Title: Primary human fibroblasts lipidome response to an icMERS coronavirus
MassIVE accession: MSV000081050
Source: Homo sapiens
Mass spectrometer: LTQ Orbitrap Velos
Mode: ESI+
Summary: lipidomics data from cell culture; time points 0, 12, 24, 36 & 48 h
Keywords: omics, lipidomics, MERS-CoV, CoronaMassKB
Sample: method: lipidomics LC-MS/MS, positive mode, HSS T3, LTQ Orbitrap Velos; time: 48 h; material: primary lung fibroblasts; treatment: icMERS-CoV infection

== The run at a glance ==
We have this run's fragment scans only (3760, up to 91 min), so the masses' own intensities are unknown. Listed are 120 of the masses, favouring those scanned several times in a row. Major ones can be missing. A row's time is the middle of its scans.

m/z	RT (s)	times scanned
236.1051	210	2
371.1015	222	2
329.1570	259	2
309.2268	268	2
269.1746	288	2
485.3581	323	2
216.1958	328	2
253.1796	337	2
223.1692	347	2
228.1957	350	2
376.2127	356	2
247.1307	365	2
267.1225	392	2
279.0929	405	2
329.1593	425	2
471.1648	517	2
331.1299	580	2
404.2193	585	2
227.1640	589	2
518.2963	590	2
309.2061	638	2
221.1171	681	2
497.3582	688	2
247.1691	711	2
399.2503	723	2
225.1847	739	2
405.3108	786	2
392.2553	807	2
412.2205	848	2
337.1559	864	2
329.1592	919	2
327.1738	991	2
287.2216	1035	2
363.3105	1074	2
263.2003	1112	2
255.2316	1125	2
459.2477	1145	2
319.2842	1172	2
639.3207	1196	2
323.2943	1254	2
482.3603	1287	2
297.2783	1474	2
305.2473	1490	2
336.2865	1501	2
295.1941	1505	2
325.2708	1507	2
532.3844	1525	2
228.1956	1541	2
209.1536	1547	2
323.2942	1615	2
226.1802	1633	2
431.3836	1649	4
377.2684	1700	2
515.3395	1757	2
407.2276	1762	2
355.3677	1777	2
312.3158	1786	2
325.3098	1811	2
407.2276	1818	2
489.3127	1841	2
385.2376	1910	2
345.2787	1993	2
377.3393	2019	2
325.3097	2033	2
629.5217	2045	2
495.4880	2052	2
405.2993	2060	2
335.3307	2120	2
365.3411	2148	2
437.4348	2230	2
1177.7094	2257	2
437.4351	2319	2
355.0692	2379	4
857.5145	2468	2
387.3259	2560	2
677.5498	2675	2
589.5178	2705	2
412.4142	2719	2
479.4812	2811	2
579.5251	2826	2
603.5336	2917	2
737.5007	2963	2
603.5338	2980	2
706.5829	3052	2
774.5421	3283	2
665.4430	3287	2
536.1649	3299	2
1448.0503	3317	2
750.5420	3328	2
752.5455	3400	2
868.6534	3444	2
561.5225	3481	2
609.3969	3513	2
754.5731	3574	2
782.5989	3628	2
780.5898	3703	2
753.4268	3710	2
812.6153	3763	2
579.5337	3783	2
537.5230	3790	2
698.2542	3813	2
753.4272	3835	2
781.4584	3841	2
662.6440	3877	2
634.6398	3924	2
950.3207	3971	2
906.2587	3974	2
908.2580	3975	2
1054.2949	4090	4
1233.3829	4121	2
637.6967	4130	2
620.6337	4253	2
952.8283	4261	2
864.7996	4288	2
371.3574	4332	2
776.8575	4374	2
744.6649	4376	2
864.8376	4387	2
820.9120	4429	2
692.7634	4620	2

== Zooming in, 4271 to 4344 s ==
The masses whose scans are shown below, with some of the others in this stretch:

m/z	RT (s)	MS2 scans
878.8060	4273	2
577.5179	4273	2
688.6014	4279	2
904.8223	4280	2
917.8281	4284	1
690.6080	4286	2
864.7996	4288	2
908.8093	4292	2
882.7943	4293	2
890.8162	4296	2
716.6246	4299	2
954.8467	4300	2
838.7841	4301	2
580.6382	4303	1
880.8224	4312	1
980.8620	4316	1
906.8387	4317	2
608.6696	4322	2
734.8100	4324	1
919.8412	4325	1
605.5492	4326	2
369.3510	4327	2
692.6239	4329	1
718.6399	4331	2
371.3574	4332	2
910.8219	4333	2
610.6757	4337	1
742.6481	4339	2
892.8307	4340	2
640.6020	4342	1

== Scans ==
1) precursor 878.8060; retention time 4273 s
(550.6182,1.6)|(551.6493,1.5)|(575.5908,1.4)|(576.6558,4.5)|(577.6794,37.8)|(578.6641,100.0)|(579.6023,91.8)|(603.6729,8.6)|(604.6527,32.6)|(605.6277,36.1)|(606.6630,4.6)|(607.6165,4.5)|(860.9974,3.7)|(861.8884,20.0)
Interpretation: Best ion formula, uncertain: C55H106NO6+. What was isolated is the M+2 isotope of that ion.

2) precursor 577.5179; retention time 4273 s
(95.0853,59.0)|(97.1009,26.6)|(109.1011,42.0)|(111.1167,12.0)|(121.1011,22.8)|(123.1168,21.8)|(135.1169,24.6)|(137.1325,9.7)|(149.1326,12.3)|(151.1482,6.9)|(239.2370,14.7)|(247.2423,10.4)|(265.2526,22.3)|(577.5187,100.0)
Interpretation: The ion is C37H69O4+. (p = 1.00). Class: Glycerolipids.
Peak assignments:
95.0853 C7H11+
97.1009 C7H13+
109.1011 C8H13+
111.1167 C8H15+
121.1011 C9H13+
123.1168 C9H15+
135.1169 C10H15+
137.1325 C10H17+
149.1326 C11H17+
151.1482 C11H19+
239.2370 C16H31O+
247.2423 C18H31+
265.2526 C18H33O+
577.5187 C37H69O4+ precursor

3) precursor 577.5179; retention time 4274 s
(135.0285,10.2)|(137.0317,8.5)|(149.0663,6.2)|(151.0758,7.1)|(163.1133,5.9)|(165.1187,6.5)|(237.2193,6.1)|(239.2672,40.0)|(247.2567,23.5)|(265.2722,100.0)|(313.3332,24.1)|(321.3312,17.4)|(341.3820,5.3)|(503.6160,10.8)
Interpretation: The ion is C37H69O4+. This scan alone may not settle the call. Much of the strong signal is not assigned to this ion.

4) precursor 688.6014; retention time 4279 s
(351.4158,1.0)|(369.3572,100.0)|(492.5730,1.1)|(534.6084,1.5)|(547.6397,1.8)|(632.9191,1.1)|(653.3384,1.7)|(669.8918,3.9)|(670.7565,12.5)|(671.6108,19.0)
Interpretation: Best ion formula, uncertain: C47H78NO2+.

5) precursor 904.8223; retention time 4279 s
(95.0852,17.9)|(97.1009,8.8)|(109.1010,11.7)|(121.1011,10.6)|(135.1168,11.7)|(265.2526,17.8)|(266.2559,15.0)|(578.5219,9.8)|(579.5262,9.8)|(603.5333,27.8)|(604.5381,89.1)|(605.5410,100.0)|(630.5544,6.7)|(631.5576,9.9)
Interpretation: The ion is C57H108NO6+. What was isolated is the M+2 isotope of that ion.

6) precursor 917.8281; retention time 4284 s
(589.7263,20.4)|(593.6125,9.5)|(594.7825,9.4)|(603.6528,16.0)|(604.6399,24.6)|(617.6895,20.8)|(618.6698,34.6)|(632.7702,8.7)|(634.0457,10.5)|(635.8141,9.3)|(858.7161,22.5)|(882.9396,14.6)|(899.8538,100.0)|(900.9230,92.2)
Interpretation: Best ion formula, uncertain: C57H109N2O6+. This ion alone may not settle the call. Much of the strong signal is not assigned to this ion.

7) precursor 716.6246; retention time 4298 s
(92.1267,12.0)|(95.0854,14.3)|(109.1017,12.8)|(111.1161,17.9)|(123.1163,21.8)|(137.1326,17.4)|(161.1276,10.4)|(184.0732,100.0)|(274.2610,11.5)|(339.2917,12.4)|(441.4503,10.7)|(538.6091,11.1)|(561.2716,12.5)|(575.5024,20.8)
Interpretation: Fragments with one fitting formula: 137.1326 C10H17+, 123.1163 C9H15+, 111.1161 C8H15+, 109.1017 C8H13+, 95.0854 C7H11+.

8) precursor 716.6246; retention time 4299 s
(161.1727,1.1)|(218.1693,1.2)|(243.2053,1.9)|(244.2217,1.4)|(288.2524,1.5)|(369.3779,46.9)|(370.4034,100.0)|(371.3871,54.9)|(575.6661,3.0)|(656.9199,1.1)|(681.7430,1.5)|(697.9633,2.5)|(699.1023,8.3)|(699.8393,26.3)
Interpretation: Best ion formula, uncertain: C49H80NO2+. What was isolated is the M+2 isotope of that ion. (p = 0.64)

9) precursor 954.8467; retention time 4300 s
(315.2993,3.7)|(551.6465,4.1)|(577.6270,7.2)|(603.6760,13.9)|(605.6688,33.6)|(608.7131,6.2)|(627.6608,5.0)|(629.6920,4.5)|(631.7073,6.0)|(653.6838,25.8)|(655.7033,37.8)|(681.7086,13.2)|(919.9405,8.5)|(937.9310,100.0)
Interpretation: Best ion formula, uncertain: C61H112NO6+.

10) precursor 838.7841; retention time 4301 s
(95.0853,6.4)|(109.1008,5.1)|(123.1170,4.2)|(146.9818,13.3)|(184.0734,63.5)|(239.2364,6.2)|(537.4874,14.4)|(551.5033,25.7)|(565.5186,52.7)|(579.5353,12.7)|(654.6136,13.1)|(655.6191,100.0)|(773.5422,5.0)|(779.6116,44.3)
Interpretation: triacylglycerol; TG 49:0; C52H100O6; [M+NH4]+.
Peak assignments:
95.0853 C7H11+
109.1008 C8H13+
123.1170 C9H15+
239.2364 C16H31O+
537.4874 C34H65O4+
551.5033 C35H67O4+
565.5186 C36H69O4+
579.5353 C37H71O4+

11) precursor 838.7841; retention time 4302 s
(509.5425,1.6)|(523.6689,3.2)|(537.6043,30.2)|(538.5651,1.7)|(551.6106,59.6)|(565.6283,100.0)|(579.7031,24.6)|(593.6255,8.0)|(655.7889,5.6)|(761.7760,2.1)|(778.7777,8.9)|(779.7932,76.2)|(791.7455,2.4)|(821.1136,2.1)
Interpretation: Best ion formula, uncertain: C52H104NO6+.
Peak assignments:
551.6106 C38H79O+
565.6283 C39H81O+

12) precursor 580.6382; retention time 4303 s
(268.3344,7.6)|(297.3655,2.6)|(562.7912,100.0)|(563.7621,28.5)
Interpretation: Reads as inorganic or metal-containing ion. This scan alone may not settle the call. (p = 0.78)

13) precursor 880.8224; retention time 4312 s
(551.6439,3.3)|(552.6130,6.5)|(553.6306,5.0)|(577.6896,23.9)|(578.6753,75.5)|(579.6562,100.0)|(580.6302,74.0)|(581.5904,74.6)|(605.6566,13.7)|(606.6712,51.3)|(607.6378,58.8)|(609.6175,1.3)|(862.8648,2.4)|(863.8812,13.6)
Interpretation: Best ion formula, uncertain: C55H108NO6+. What was isolated is the M+2 isotope of that ion.

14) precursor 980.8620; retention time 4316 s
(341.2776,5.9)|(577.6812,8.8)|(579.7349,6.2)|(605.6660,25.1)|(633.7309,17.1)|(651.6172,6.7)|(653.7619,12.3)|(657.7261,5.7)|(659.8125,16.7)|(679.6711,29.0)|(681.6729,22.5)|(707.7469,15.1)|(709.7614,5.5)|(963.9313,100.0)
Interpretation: Best ion formula, uncertain: C63H114NO6+.

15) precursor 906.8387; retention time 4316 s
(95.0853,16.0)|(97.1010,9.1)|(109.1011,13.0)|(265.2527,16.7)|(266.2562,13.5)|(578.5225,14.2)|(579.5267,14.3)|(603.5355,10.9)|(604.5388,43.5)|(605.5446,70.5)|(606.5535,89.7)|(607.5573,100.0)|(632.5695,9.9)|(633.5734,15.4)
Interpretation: The ion is C57H110NO6+. What was isolated is the M+2 isotope of that ion.

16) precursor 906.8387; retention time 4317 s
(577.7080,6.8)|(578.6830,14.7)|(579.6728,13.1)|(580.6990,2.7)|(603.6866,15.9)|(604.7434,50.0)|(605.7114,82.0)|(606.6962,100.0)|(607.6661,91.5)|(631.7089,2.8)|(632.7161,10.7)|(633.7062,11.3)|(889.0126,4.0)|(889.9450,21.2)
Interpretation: Best ion formula, uncertain: C57H110NO6+. What was isolated is the M+2 isotope of that ion.

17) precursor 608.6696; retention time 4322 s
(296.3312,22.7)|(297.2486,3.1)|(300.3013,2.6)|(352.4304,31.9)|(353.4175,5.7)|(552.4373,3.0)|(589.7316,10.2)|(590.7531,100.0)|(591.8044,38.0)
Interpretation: Reads as inorganic or metal-containing ion. (p = 0.80)

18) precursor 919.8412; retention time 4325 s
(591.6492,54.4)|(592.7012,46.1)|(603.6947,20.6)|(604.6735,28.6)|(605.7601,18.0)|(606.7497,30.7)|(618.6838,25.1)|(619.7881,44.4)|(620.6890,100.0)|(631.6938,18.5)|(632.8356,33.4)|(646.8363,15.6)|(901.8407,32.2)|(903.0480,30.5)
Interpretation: Best ion formula, uncertain: C57H111N2O6+. This ion alone may not settle the call.

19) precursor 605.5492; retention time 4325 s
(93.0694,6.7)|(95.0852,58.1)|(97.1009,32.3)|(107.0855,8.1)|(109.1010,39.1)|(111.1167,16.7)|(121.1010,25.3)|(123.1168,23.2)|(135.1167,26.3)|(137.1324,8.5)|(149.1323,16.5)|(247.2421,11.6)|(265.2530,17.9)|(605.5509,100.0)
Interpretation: Likely formula C39H74O5 ([M+H-H2O]+, ion C39H73O4+). (p = 0.94). Class: Glycerolipids.
Peak assignments:
93.0694 C7H9+
95.0852 C7H11+
97.1009 C7H13+
107.0855 C8H11+
109.1010 C8H13+
111.1167 C8H15+
121.1010 C9H13+
123.1168 C9H15+
135.1167 C10H15+
137.1324 C10H17+
149.1323 C11H17+
247.2421 C18H31+
265.2530 C18H33O+
605.5509 C39H73O4+ precursor

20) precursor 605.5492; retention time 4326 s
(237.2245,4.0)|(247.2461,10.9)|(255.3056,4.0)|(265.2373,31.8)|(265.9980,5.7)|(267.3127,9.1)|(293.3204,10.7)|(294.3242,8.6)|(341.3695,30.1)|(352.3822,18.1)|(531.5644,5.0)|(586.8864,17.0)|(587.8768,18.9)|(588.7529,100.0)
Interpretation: Best ion formula, uncertain: C39H73O4+. Much of the strong signal is not assigned to this ion.

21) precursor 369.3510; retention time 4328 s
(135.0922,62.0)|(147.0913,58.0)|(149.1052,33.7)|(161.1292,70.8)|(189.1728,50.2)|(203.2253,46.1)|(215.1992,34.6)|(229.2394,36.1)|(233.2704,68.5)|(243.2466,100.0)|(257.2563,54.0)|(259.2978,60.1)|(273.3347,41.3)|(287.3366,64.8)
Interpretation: The ion is C27H45+. This scan alone may not settle the call. Much of the strong signal is not assigned to this ion.

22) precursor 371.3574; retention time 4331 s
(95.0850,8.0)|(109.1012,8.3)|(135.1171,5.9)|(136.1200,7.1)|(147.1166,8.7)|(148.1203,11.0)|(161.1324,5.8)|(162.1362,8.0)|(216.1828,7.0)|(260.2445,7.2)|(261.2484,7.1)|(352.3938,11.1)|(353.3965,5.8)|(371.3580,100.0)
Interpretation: Best ion formula, uncertain: C27H45+. What was isolated is the M+2 isotope of that ion.

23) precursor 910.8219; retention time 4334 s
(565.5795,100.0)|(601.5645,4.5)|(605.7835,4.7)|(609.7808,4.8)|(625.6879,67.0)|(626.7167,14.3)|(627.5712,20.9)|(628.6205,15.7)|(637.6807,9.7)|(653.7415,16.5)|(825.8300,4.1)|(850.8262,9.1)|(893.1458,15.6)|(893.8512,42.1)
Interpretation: Best ion formula, uncertain: C59H108NO5+.

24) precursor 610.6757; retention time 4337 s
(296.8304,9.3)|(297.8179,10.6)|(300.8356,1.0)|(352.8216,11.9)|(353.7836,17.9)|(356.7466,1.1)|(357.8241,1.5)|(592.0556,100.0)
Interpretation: Reads as inorganic or metal-containing ion. (p = 0.65)

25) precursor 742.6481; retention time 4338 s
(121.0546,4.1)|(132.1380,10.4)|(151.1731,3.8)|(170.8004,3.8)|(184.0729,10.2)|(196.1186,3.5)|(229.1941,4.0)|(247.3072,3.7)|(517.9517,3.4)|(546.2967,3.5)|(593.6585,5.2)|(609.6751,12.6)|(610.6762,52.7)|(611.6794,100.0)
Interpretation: Best ion formula, uncertain: C51H84NO2+. This scan alone may not settle the call. Much of the strong signal is not assigned to this ion.

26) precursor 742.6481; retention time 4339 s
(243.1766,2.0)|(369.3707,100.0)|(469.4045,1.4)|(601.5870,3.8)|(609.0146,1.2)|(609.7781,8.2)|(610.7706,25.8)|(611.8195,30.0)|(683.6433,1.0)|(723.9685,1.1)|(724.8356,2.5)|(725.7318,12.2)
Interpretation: Likely the lipid CE 24:6 (C51H80O2, [M+NH4]+). This scan alone may not settle the call. (p = 0.73).
Peak assignments:
369.3707 C24H49O2+

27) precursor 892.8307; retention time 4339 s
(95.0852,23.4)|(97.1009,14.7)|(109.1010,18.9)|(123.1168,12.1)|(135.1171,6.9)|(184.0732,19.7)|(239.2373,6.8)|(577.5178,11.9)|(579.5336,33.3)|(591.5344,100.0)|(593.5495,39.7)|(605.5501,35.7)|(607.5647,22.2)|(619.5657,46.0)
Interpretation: Lipid: TG 53:1 (C56H106O6, [M+NH4]+).
Peak assignments:
95.0852 C7H11+
97.1009 C7H13+
109.1010 C8H13+
123.1168 C9H15+
135.1171 C10H15+
239.2373 C16H31O+
577.5178 C37H69O4+
579.5336 C37H71O4+
591.5344 C38H71O4+
593.5495 C38H73O4+
605.5501 C39H73O4+
607.5647 C39H75O4+
619.5657 C40H75O4+

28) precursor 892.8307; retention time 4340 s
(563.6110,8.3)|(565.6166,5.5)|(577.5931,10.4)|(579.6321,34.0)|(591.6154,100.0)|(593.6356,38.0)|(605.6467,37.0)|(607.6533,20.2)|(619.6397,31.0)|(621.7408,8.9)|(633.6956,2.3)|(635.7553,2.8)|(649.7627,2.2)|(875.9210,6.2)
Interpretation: Best ion formula, uncertain: C56H110NO6+.

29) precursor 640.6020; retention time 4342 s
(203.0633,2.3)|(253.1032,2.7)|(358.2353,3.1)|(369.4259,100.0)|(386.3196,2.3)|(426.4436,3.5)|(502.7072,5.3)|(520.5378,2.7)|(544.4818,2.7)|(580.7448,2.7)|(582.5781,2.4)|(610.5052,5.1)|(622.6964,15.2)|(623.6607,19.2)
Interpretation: Best ion formula, uncertain: C43H78NO2+. This scan alone may not settle the call. Much of the strong signal is not assigned to this ion.

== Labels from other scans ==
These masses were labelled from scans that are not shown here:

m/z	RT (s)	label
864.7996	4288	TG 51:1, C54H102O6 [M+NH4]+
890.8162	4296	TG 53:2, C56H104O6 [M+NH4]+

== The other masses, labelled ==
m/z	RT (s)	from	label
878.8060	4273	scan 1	perhaps an isotope peak of C55H106NO6+
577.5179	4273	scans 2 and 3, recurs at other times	C37H69O4+ (perhaps background, or a peak's tail)
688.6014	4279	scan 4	tentatively C47H78NO2+
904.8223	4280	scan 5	perhaps an isotope peak of C57H108NO6+
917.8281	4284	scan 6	tentatively C57H109N2O6+ (the spectrum may be mixed)
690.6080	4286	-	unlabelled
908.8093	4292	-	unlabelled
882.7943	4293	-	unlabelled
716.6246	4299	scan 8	perhaps an isotope peak of C49H80NO2+
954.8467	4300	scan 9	tentatively C61H112NO6+
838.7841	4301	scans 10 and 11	TG 49:0, C52H100O6 [M+NH4]+
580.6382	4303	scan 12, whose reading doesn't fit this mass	unlabelled
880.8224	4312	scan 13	perhaps an isotope peak of C55H108NO6+
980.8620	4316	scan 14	tentatively C63H114NO6+
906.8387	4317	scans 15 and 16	perhaps an isotope peak of C57H110NO6+
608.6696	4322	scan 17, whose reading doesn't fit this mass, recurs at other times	unlabelled (perhaps background, or a peak's tail)
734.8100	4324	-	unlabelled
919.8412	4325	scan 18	tentatively C57H111N2O6+
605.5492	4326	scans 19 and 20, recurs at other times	probably C39H74O5 [M+H-H2O]+ (perhaps background, or a peak's tail)
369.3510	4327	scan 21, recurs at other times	probably C27H45+ (the spectrum may be mixed) (perhaps background, or a peak's tail)
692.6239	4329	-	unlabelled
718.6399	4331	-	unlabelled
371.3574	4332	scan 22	perhaps an isotope peak of C27H45+
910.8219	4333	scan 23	tentatively C59H108NO5+
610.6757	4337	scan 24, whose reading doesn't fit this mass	unlabelled
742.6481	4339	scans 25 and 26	likely CE 24:6, C51H80O2 [M+NH4]+
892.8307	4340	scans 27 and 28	TG 53:1, C56H106O6 [M+NH4]+
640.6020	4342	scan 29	tentatively C43H78NO2+ (the spectrum may be mixed)